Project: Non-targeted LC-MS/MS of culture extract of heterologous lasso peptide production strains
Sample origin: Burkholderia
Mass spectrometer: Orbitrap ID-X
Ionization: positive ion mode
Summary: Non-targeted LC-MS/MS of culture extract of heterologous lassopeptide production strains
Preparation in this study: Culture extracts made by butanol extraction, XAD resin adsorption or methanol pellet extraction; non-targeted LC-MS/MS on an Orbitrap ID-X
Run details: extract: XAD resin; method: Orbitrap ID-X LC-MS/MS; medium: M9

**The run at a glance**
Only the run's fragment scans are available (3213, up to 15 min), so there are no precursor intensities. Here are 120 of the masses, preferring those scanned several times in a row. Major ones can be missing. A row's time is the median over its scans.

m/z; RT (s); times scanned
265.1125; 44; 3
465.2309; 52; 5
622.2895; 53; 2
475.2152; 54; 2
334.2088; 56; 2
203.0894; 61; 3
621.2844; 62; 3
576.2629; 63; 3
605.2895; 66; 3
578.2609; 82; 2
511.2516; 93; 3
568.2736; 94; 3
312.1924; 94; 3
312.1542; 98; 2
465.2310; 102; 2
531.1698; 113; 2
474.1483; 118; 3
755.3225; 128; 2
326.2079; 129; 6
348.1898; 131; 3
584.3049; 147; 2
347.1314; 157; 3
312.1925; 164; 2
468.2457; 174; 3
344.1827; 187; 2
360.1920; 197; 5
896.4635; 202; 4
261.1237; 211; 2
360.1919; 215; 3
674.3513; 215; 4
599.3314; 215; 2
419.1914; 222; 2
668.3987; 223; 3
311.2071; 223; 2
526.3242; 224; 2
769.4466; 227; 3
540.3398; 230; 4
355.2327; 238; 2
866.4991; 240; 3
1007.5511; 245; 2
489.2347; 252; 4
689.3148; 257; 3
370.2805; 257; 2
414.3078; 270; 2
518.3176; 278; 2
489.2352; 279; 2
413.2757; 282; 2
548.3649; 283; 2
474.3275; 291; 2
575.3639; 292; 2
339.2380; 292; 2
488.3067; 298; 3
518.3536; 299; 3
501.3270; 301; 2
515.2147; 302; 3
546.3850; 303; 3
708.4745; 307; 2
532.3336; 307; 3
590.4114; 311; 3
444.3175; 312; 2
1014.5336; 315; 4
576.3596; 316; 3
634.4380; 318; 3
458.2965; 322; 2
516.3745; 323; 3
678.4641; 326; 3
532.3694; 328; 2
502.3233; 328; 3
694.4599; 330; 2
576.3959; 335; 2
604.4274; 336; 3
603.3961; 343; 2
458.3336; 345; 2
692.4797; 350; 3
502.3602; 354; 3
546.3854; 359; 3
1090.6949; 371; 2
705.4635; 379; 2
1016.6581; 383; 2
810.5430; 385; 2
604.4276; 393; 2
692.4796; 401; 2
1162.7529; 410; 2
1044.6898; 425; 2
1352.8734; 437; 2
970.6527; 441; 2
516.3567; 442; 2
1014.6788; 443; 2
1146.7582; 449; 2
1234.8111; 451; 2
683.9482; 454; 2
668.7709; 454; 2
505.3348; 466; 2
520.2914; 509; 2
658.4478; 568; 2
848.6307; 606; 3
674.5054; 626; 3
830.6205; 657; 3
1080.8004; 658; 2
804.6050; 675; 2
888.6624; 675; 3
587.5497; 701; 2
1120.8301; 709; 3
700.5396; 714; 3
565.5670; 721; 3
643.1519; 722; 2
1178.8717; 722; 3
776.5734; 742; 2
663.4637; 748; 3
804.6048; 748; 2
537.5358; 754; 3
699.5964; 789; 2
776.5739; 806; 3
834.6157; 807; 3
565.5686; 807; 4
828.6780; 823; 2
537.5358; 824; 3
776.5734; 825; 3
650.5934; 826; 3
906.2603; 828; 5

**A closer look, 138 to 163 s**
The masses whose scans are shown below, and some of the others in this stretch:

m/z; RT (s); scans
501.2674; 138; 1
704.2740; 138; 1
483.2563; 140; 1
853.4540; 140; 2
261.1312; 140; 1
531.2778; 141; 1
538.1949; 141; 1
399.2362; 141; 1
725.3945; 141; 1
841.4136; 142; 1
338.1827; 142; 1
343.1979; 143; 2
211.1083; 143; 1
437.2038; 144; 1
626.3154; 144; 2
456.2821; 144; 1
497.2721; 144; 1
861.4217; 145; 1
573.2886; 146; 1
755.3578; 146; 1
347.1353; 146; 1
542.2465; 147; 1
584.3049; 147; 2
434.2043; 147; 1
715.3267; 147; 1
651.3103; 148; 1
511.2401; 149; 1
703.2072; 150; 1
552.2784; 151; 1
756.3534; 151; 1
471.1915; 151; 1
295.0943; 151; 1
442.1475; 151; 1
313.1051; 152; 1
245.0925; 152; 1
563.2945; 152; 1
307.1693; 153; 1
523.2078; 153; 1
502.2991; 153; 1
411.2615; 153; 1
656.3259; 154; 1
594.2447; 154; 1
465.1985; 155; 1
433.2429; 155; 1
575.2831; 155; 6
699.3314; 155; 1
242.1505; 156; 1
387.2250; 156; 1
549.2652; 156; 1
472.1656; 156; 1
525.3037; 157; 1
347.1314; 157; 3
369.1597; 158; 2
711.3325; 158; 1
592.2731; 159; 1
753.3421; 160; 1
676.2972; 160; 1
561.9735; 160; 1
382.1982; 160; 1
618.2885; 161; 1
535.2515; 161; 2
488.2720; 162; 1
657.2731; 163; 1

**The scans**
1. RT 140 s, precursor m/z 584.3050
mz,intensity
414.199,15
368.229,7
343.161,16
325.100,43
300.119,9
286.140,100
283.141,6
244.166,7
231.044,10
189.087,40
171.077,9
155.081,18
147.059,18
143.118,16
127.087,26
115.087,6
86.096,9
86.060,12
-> Ion formula probably C25H42N7O9+.
Peak assignments:
- 414.199 = C17H28N5O7+ (C8H14N2O2 lost)
- 343.161 = C14H23N4O6+
- 325.100 = C9H17N4O9+
- 300.119 = C12H18N3O6+
- 283.141 = C12H19N4O4+
- 244.166 = C11H22N3O3+
- 189.087 = C7H13N2O4+
- 171.077 = C7H11N2O3+
- 155.081 = C7H11N2O2+
- 143.118 = C7H15N2O+
- 127.087 = C6H11N2O+
- 115.087 = C5H11N2O+
- 86.096 = C5H12N+
- 86.060 = C4H8NO+

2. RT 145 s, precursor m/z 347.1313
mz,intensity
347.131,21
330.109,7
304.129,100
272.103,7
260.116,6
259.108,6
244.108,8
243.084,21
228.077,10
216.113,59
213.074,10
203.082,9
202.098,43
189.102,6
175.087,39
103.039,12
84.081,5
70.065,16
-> Low-mass fragments fit 103.039 C4H7O3+, 84.081 C5H10N+, 70.065 C4H8N+. Commonly read as 70.065 (proline immonium), though other structures fit. Formula: undetermined. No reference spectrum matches.

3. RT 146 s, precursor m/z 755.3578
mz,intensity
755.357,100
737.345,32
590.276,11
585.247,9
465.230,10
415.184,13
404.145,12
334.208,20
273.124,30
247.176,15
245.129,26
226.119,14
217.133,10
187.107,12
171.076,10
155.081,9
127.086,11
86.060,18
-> Mass differences fit H2O to 737.345. Low-mass fragments fit 171.076 C7H11N2O3+, 155.081 C7H11N2O2+, 86.060 C4H8NO+. Formula: undetermined. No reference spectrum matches.

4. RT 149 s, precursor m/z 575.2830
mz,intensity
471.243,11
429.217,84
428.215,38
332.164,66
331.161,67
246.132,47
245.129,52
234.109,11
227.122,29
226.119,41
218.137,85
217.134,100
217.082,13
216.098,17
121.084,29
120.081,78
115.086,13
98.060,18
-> Likely NC(=O)CCC(NC(=O)C1CCCN1C(=O)C1CCCN1C(=O)C(N)Cc1ccccc1)C(=O)NC(CO)C(=O)O or a close isomer (C27H38N6O8, [M+H]+).
Peak assignments:
- 429.217 = C25H27N5O2+•
- 428.215 = C18H30N5O7+ (C9H9NO lost)
- 332.164 = C22H22NO2+
- 331.161 = C13H23N4O6+
- 245.129 = C14H17N2O2+
- 234.109 = C8H16N3O5+
- 226.119 = C10H16N3O3+
- 217.134 = C13H17N2O+
- 217.082 = C8H13N2O5+
- 216.098 = C8H14N3O4+
- 120.081 = C8H10N+
- 115.086 = C5H11N2O+
- 98.060 = C5H8NO+

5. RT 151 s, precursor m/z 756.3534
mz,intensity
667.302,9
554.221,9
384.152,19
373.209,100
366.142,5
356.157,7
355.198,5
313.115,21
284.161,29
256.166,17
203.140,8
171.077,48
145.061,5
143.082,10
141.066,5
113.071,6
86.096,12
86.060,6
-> Formula candidates: C40H47FN7O7+, score 0.83; C30H54N5O17+, score 0.14. Top candidate: [M+H]+ of C40H46FN7O7. If C40H47FN7O7+: fragments: 384.152 C15H22N5O7+, 203.140 C9H19N2O3+, 145.061 C5H9N2O3+, 143.082 C6H11N2O2+, 141.066 C6H9N2O2+, 113.071 C5H9N2O+, 86.096 C5H12N+, 86.060 C4H8NO+. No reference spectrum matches.

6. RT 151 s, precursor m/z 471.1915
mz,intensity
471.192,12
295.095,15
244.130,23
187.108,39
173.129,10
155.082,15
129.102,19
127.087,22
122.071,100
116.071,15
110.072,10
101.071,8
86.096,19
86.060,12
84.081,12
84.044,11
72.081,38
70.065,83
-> Low-mass fragments fit 173.129 C8H17N2O2+, 155.082 C7H11N2O2+, 129.102 C6H13N2O+, 127.087 C6H11N2O+, 122.071 C6H8N3+, 116.071 C5H10NO2+, 110.072 C5H8N3+, 101.071 C4H9N2O+, 86.096 C5H12N+, 86.060 C4H8NO+, 84.081 C5H10N+, 84.044 C4H6NO+, 72.081 C4H10N+, 70.065 C4H8N+. Commonly read as 86.096 (leucine or isoleucine immonium), 70.065 (proline immonium), though other structures fit. Formula candidates: C20H31N4O7S+, score 0.23. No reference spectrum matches.

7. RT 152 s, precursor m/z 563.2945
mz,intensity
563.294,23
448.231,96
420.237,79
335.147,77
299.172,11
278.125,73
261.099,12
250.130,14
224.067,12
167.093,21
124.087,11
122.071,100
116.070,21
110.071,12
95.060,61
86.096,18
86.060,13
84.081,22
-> Low-mass fragments fit 167.093 C7H11N4O+, 124.087 C6H10N3+, 122.071 C6H8N3+, 116.070 C5H10NO2+, 110.071 C5H8N3+, 95.060 C5H7N2+, 86.096 C5H12N+, 86.060 C4H8NO+, 84.081 C5H10N+. Commonly read as 86.096 (leucine or isoleucine immonium), 84.081 (lysine or pipecolate immonium), though other structures fit. Formula: undetermined. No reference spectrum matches.

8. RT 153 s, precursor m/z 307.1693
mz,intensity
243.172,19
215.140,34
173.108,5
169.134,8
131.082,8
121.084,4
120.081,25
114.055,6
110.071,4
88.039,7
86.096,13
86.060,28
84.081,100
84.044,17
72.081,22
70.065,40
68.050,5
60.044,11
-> Ion formula probably C13H27N2O4S+.
Peak assignments:
- 215.140 = C10H19N2O3+ (C3H8OS lost)
- 173.108 = C11H13N2+
- 169.134 = C9H17N2O+ (C4H10O3S lost)
- 131.082 = C5H11N2O2+ (C8H16O2S lost)
- 120.081 = C8H10N+
- 114.055 = C5H8NO2+ (C8H19NO2S lost)
- 88.039 = C3H6NO2+
- 86.096 = C5H12N+
- 86.060 = C4H8NO+
- 84.081 = C5H10N+
- 84.044 = C4H6NO+
- 72.081 = C4H10N+
- 70.065 = C4H8N+
- 68.050 = C4H6N+
- 60.044 = C2H6NO+

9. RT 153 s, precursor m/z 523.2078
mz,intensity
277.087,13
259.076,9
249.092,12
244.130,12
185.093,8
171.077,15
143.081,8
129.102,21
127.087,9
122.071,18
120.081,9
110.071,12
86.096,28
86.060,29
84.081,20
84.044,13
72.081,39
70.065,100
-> Low-mass fragments fit 171.077 C7H11N2O3+, 143.081 C6H11N2O2+, 129.102 C6H13N2O+, 127.087 C6H11N2O+, 122.071 C6H8N3+, 120.081 C8H10N+, 110.071 C5H8N3+, 86.096 C5H12N+, 86.060 C4H8NO+, 84.081 C5H10N+, 84.044 C4H6NO+, 72.081 C4H10N+, 70.065 C4H8N+. Commonly read as 86.096 (leucine or isoleucine immonium), 84.081 (lysine or pipecolate immonium), 70.065 (proline immonium), though other structures fit. Formula candidates: C20H35N4O10S+, score 0.19. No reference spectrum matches.

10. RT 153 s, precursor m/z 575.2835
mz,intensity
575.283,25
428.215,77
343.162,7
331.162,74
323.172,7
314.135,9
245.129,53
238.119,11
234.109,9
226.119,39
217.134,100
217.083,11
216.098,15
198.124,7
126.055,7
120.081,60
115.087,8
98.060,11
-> Likely NC(=O)CCC(NC(=O)C1CCCN1C(=O)C1CCCN1C(=O)C(N)Cc1ccccc1)C(=O)NC(CO)C(=O)O or a close isomer (C27H38N6O8, [M+H]+).
Peak assignments:
- 575.283 = C27H39N6O8+ (precursor)
- 428.215 = C18H30N5O7+ (C9H9NO lost)
- 343.162 = C14H23N4O6+
- 331.162 = C13H23N4O6+
- 323.172 = C15H23N4O4+
- 314.135 = C13H20N3O6+
- 245.129 = C14H17N2O2+
- 238.119 = C11H16N3O3+
- 234.109 = C8H16N3O5+
- 226.119 = C10H16N3O3+
- 217.134 = C13H17N2O+
- 216.098 = C8H14N3O4+
- 198.124 = C9H16N3O2+
- 126.055 = C6H8NO2+
- 120.081 = C8H10N+
- 115.087 = C5H11N2O+
- 98.060 = C5H8NO+

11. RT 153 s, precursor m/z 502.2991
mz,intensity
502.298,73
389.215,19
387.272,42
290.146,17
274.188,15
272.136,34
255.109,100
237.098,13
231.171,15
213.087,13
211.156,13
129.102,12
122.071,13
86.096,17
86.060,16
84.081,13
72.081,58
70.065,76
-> Ion formula probably C21H40N7O7+.
Peak assignments:
- 502.298 = C21H40N7O7+ (precursor)
- 389.215 = C15H29N6O6+ (C6H11NO lost)
- 387.272 = C17H35N6O4+ (C4H5NO3 lost)
- 290.146 = C10H20N5O5+
- 274.188 = C11H24N5O3+
- 272.136 = C10H18N5O4+
- 255.109 = C10H15N4O4+
- 237.098 = C10H13N4O3+
- 231.171 = C11H23N2O3+
- 213.087 = C9H13N2O4+
- 211.156 = C10H19N4O+
- 129.102 = C6H13N2O+
- 122.071 = C6H8N3+
- 86.096 = C5H12N+
- 86.060 = C4H8NO+
- 84.081 = C5H10N+
- 72.081 = C4H10N+
- 70.065 = C4H8N+

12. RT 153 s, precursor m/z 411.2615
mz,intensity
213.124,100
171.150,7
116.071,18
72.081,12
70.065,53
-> Likely CC(C)C(N)C(=O)NC(C(=O)N1CCCC1C(=O)N1CCCC1C(=O)O)C(C)C or a close isomer (C20H34N4O5, [M+H]+).
Peak assignments:
- 213.124 = C10H17N2O3+ (C10H18N2O2 lost)
- 171.150 = C9H19N2O+
- 116.071 = C5H10NO2+
- 72.081 = C4H10N+
- 70.065 = C4H8N+

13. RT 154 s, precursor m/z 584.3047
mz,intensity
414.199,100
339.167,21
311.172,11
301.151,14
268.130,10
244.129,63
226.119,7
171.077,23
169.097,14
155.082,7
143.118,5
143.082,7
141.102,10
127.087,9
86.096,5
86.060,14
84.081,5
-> Ion formula probably C25H42N7O9+.
Peak assignments:
- 414.199 = C17H28N5O7+ (C8H14N2O2 lost)
- 339.167 = C15H23N4O5+
- 311.172 = C14H23N4O4+
- 301.151 = C12H21N4O5+
- 244.129 = C10H18N3O4+
- 226.119 = C10H16N3O3+
- 171.077 = C7H11N2O3+
- 169.097 = C8H13N2O2+
- 155.082 = C7H11N2O2+
- 143.118 = C7H15N2O+
- 143.082 = C6H11N2O2+
- 141.102 = C7H13N2O+
- 127.087 = C6H11N2O+
- 86.096 = C5H12N+
- 86.060 = C4H8NO+
- 84.081 = C5H10N+

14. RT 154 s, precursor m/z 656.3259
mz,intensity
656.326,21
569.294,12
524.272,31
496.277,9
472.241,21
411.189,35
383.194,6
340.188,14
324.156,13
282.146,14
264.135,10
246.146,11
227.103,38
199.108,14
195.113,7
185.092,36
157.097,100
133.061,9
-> [M+H]+ of C28H45N7O11; a weak lead is CCC(C)C(NC(=O)C(CCC(=O)O)NC(=O)C1CCCN1C(=O)C1CCCN1C(=O)C(N)CO)C(=O)NC(CC(N)=O)C(=O)O or something close to it.
Structure candidates for C28H45N7O11 [M+H]+, most likely first:
- 28% CCC(C)C(NC(=O)C(CCC(=O)O)NC(=O)C1CCCN1C(=O)C1CCCN1C(=O)C(N)CO)C(=O)NC(CC(N)=O)C(=O)O
- 72% something else
Peak assignments:
- 656.326 = C28H46N7O11+ (precursor)
- 569.294 = C25H41N6O9+ (C3H5NO2 lost)
- 524.272 = C24H38N5O8+ (C4H8N2O3 lost)
- 496.277 = C23H38N5O7+ (C5H8N2O4 lost)
- 472.241 = C20H34N5O8+ (C8H12N2O3 lost)
- 411.189 = C20H29NO8+•
- 264.135 = C13H18N3O3+
- 199.108 = C9H15N2O3+
- 195.113 = C10H15N2O2+
- 185.092 = C8H13N2O3+
- 157.097 = C7H13N2O2+
- 133.061 = C4H9N2O3+

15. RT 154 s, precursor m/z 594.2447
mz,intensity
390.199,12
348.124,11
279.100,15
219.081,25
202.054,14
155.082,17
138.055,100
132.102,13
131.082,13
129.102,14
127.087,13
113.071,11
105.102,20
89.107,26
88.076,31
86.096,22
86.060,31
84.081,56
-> Ion C23H40N5O11S+, likely [M+H]+ of C23H39N5O11S; structure open. A better scan would help confirm this.
Peak assignments:
- 390.199 = C15H28N5O7+
- 348.124 = C9H22N3O11+
- 219.081 = C16H11O+
- 202.054 = C8H12NO3S+
- 155.082 = C7H11N2O2+
- 138.055 = C7H8NO2+
- 132.102 = C6H14NO2+
- 131.082 = C5H11N2O2+
- 129.102 = C6H13N2O+
- 127.087 = C6H11N2O+
- 113.071 = C5H9N2O+
- 105.102 = C4H13N2O+
- 89.107 = C4H13N2+
- 88.076 = C4H10NO+
- 86.096 = C5H12N+
- 86.060 = C4H8NO+
- 84.081 = C5H10N+

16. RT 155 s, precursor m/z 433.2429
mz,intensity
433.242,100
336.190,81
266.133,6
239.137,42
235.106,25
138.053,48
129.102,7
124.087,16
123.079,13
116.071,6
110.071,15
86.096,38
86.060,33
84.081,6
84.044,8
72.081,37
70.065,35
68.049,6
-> Elutes with scan 12, and together they fit one molecule, C20H34N4O5, as [M+H]+ there and [M+Na]+ here. So this ion is probably C20H34N4NaO5+.
Structure candidates for C20H34N4O5 [M+Na]+, most likely first:
- 34% CC(C)C(N)C(=O)NC(C(=O)N1CCCC1C(=O)N1CCCC1C(=O)O)C(C)C
- 66% something else
Peak assignments:
- 433.242 = C20H34N4NaO5+ (precursor)
- 336.190 = C15H27N3NaO4+ (C5H7NO lost)
- 239.137 = C10H20N2NaO3+ (C10H14N2O2 lost)
- 235.106 = C10H16N2NaO3+ (C10H18N2O2 lost)
- 138.053 = C5H9NNaO2+
- 129.102 = C6H13N2O+
- 124.087 = C6H10N3+
- 123.079 = C6H9N3+•
- 116.071 = C5H10NO2+
- 110.071 = C5H8N3+
- 86.096 = C5H12N+
- 86.060 = C4H8NO+
- 84.081 = C5H10N+
- 84.044 = C4H6NO+
- 72.081 = C4H10N+
- 70.065 = C4H8N+
- 68.049 = C4H6N+

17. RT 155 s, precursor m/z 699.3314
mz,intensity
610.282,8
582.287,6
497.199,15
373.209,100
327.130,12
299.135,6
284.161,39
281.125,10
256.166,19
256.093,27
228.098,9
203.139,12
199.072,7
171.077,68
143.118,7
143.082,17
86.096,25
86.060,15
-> Ion formula probably C29H47N8O12+. This ion alone may not settle the call.
Peak assignments:
- 610.282 = C26H40N7O10+ (C3H7NO2 lost)
- 582.287 = C25H40N7O9+ (C4H7NO3 lost)
- 497.199 = C20H29N6O9+
- 327.130 = C13H19N4O6+
- 256.166 = C12H22N3O3+
- 256.093 = C10H14N3O5+
- 228.098 = C9H14N3O4+
- 203.139 = C9H19N2O3+
- 199.072 = C8H11N2O4+
- 171.077 = C7H11N2O3+
- 143.118 = C7H15N2O+
- 143.082 = C6H11N2O2+
- 86.096 = C5H12N+
- 86.060 = C4H8NO+

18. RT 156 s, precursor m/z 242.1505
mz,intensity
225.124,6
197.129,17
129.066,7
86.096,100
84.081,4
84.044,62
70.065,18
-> [M+H]+ of C11H19N3O3; a weak lead is CC(C)CC1NC(=O)C(CCC(N)=O)NC1=O or something close to it.
Peak assignments:
- 225.124 = C11H17N2O3+ (NH3 lost)
- 197.129 = C10H17N2O2+ (CH3NO lost)
- 129.066 = C5H9N2O2+ (C6H11NO lost)
- 86.096 = C5H12N+ (C6H8N2O3 lost)
- 84.081 = C5H10N+ (C6H10N2O3 lost)
- 84.044 = C4H6NO+ (C7H14N2O2 lost)
- 70.065 = C4H8N+ (C7H12N2O3 lost)

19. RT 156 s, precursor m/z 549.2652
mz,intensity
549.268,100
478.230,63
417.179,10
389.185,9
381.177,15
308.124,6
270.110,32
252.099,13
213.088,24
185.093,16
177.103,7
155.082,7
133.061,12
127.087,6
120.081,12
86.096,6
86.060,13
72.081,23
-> Low-mass fragments fit 155.082 C7H11N2O2+, 127.087 C6H11N2O+, 120.081 C8H10N+, 86.096 C5H12N+, 86.060 C4H8NO+, 72.081 C4H10N+. Commonly read as 120.081 (phenylalanine immonium), though other structures fit. Formula: undetermined. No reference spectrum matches.

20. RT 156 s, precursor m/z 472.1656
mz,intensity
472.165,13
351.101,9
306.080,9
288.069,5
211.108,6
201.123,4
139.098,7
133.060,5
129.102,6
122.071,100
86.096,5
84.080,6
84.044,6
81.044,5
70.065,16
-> Low-mass fragments fit 139.098 C6H11N4+, 129.102 C6H13N2O+, 122.071 C6H8N3+, 86.096 C5H12N+, 84.080 C5H10N+, 84.044 C4H6NO+, 70.065 C4H8N+. Commonly read as 70.065 (proline immonium), though other structures fit. Formula candidates: C22H26N5O5S+, score 0.34. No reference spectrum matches.

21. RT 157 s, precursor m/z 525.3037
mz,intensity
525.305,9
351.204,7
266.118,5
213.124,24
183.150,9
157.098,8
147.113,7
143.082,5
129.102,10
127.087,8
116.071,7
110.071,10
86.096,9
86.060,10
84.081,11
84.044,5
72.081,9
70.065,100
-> Ion C24H41N6O7+, likely [M+H]+ of C24H40N6O7; structure open. Class: Polypeptides. A better scan would help confirm this.
Peak assignments:
- 525.305 = C24H41N6O7+ (precursor)
- 266.118 = C17H16NO2+
- 213.124 = C10H17N2O3+
- 183.150 = C10H19N2O+
- 157.098 = C7H13N2O2+
- 147.113 = C6H15N2O2+
- 143.082 = C6H11N2O2+
- 129.102 = C6H13N2O+
- 127.087 = C6H11N2O+
- 116.071 = C5H10NO2+
- 110.071 = C5H8N3+
- 86.096 = C5H12N+
- 86.060 = C4H8NO+
- 84.081 = C5H10N+
- 84.044 = C4H6NO+
- 72.081 = C4H10N+
- 70.065 = C4H8N+

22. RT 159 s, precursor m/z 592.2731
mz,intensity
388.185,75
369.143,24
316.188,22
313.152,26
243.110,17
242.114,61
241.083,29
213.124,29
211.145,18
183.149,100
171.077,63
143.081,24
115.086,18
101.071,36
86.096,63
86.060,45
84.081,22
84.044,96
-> Ion C26H38N7O9+, likely [M+H]+ of C26H37N7O9; structure open. A better scan would help confirm this.
Structure candidates for C26H37N7O9 [M+H]+, most likely first:
- 10% CC(NC(=O)CNC(=O)C1CC(O)CN1C(=O)C(Cc1ccccc1)NC(=O)CN)C(=O)NC(C)C(=O)NCC(=O)O (in silico)
- 90% something else
Peak assignments:
- 316.188 = C15H22N7O+
- 313.152 = C15H23NO6+•
- 243.110 = C11H17NO5+•
- 213.124 = C10H17N2O3+
- 211.145 = C11H19N2O2+
- 183.149 = C10H19N2O+
- 171.077 = C7H11N2O3+
- 143.081 = C6H11N2O2+
- 115.086 = C5H11N2O+
- 101.071 = C4H9N2O+
- 86.096 = C5H12N+
- 86.060 = C4H8NO+
- 84.081 = C5H10N+
- 84.044 = C4H6NO+

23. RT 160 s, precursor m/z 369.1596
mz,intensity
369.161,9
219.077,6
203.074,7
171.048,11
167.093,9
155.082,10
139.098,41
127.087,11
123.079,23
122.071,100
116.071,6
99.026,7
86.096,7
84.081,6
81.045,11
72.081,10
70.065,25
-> Low-mass fragments fit 167.093 C7H11N4O+, 155.082 C7H11N2O2+, 139.098 C6H11N4+, 127.087 C6H11N2O+, 122.071 C6H8N3+, 116.071 C5H10NO2+, 86.096 C5H12N+, 84.081 C5H10N+, 81.045 C4H5N2+, 72.081 C4H10N+, 70.065 C4H8N+. Commonly read as 70.065 (proline immonium), though other structures fit. Formula candidates: C16H25N4O4S+, score 0.31. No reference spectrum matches.

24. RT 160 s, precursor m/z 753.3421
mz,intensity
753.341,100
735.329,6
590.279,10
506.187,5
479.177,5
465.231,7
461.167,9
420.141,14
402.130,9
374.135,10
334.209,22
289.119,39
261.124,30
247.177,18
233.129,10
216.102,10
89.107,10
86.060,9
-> Mass differences fit H2O to 735.329. Low-mass fragments fit 89.107 C4H13N2+, 86.060 C4H8NO+. Formula: undetermined. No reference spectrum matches.

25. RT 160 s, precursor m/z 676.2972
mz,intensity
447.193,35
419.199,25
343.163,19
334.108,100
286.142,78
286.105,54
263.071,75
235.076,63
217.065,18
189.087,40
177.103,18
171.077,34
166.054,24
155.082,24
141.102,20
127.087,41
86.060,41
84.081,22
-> Low-mass fragments fit 171.077 C7H11N2O3+, 155.082 C7H11N2O2+, 141.102 C7H13N2O+, 127.087 C6H11N2O+, 86.060 C4H8NO+, 84.081 C5H10N+. Commonly read as 84.081 (lysine or pipecolate immonium), though other structures fit. Formula: undetermined. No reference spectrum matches.

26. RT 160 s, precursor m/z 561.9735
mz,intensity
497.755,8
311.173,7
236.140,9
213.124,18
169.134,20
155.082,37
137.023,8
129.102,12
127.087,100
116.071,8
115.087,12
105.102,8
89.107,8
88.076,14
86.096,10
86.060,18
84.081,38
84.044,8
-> Low-mass fragments fit 169.134 C9H17N2O+, 155.082 C7H11N2O2+, 129.102 C6H13N2O+, 127.087 C6H11N2O+, 116.071 C5H10NO2+, 115.087 C5H11N2O+, 105.102 C4H13N2O+, 89.107 C4H13N2+, 88.076 C4H10NO+, 86.096 C5H12N+, 86.060 C4H8NO+, 84.081 C5H10N+, 84.044 C4H6NO+. Commonly read as 84.081 (lysine or pipecolate immonium), though other structures fit. Formula: undetermined. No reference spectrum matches.

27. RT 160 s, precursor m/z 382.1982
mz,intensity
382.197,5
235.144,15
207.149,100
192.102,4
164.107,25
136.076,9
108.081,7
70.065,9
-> Ion formula probably C18H28N3O6+.
Peak assignments:
- 382.197 = C18H28N3O6+ (precursor)
- 235.144 = C13H19N2O2+ (C5H9NO4 lost)
- 207.149 = C12H19N2O+ (C6H9NO5 lost)
- 192.102 = C11H14NO2+ (C7H14N2O4 lost)
- 164.107 = C10H14NO+
- 136.076 = C8H10NO+
- 108.081 = C7H10N+
- 70.065 = C4H8N+

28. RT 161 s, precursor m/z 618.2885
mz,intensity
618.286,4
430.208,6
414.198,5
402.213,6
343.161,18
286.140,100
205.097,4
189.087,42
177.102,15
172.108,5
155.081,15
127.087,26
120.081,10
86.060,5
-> Low-mass fragments fit 172.108 C7H14N3O2+, 155.081 C7H11N2O2+, 127.087 C6H11N2O+, 120.081 C8H10N+. Formula candidates: C27H44N3O13+, score 0.11. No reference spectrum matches.

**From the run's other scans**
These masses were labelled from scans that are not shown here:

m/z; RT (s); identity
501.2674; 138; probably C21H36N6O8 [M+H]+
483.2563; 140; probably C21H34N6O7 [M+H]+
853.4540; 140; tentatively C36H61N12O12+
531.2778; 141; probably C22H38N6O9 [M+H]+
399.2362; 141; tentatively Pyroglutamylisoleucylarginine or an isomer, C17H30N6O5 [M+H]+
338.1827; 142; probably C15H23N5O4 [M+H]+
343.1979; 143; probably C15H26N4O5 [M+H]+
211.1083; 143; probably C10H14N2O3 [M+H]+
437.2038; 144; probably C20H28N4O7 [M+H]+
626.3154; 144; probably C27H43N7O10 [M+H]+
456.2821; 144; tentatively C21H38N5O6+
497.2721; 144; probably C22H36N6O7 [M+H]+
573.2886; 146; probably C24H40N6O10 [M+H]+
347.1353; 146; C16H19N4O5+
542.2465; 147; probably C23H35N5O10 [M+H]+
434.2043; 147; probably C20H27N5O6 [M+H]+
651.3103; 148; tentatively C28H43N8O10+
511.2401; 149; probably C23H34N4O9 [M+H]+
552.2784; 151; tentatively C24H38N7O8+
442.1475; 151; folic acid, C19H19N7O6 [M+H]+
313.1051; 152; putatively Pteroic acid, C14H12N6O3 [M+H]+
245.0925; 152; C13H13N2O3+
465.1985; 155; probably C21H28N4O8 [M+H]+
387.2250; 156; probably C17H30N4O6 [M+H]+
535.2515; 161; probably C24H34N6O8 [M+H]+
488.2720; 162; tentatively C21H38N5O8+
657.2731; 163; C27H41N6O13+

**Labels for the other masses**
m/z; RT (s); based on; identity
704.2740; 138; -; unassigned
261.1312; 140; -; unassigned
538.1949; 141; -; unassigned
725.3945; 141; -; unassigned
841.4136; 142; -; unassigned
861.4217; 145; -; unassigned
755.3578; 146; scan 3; unassigned
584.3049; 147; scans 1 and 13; tentatively C25H42N7O9+
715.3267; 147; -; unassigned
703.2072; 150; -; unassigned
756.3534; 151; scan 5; unassigned
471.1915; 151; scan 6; unassigned
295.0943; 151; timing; probably [M+H-H2O]+ of the molecule that gives 313.1051 (putatively Pteroic acid)
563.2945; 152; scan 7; unassigned
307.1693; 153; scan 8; tentatively C13H27N2O4S+
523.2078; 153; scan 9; unassigned
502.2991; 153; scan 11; tentatively C21H40N7O7+
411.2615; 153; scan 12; likely CC(C)C(N)C(=O)NC(C(=O)N1CCCC1C(=O)N1CCCC1C(=O)O)C(C)C or an isomer, C20H34N4O5 [M+H]+
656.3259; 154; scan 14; tentatively CCC(C)C(NC(=O)C(CCC(=O)O)NC(=O)C1CCCN1C(=O)C1CCCN1C(=O)C(N)CO)C(=O)NC(CC(N)=O)C(=O)O or an isomer, C28H45N7O11 [M+H]+
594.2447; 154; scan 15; probably C23H39N5O11S [M+H]+
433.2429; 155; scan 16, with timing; probably [M+Na]+ of the molecule that gives 411.2615 (C20H34N4O5)
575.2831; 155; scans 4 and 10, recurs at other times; likely NC(=O)CCC(NC(=O)C1CCCN1C(=O)C1CCCN1C(=O)C(N)Cc1ccccc1)C(=O)NC(CO)C(=O)O or an isomer, C27H38N6O8 [M+H]+ (perhaps background, or a peak's tail)
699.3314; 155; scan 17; tentatively C29H47N8O12+
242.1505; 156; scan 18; tentatively CC(C)CC1NC(=O)C(CCC(N)=O)NC1=O or an isomer, C11H19N3O3 [M+H]+
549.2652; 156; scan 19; unassigned
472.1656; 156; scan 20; unassigned
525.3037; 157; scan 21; probably C24H40N6O7 [M+H]+
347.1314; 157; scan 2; unassigned
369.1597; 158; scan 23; unassigned
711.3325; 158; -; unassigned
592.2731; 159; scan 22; probably C26H37N7O9 [M+H]+
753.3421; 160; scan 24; unassigned
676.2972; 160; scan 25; unassigned
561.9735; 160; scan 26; unassigned
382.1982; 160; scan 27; tentatively C18H28N3O6+
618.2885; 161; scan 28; unassigned

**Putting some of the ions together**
- At 152 s, 2 masses probably come from one molecule, putatively Pteroic acid (C14H12N6O3): 313.1051 [M+H]+ and 295.0943 [M+H-H2O]+.
- At 153 s, 2 masses probably come from one molecule, likely CC(C)C(N)C(=O)NC(C(=O)N1CCCC1C(=O)N1CCCC1C(=O)O)C(C)C or an isomer (C20H34N4O5): 411.2615 [M+H]+ and 433.2429 [M+Na]+.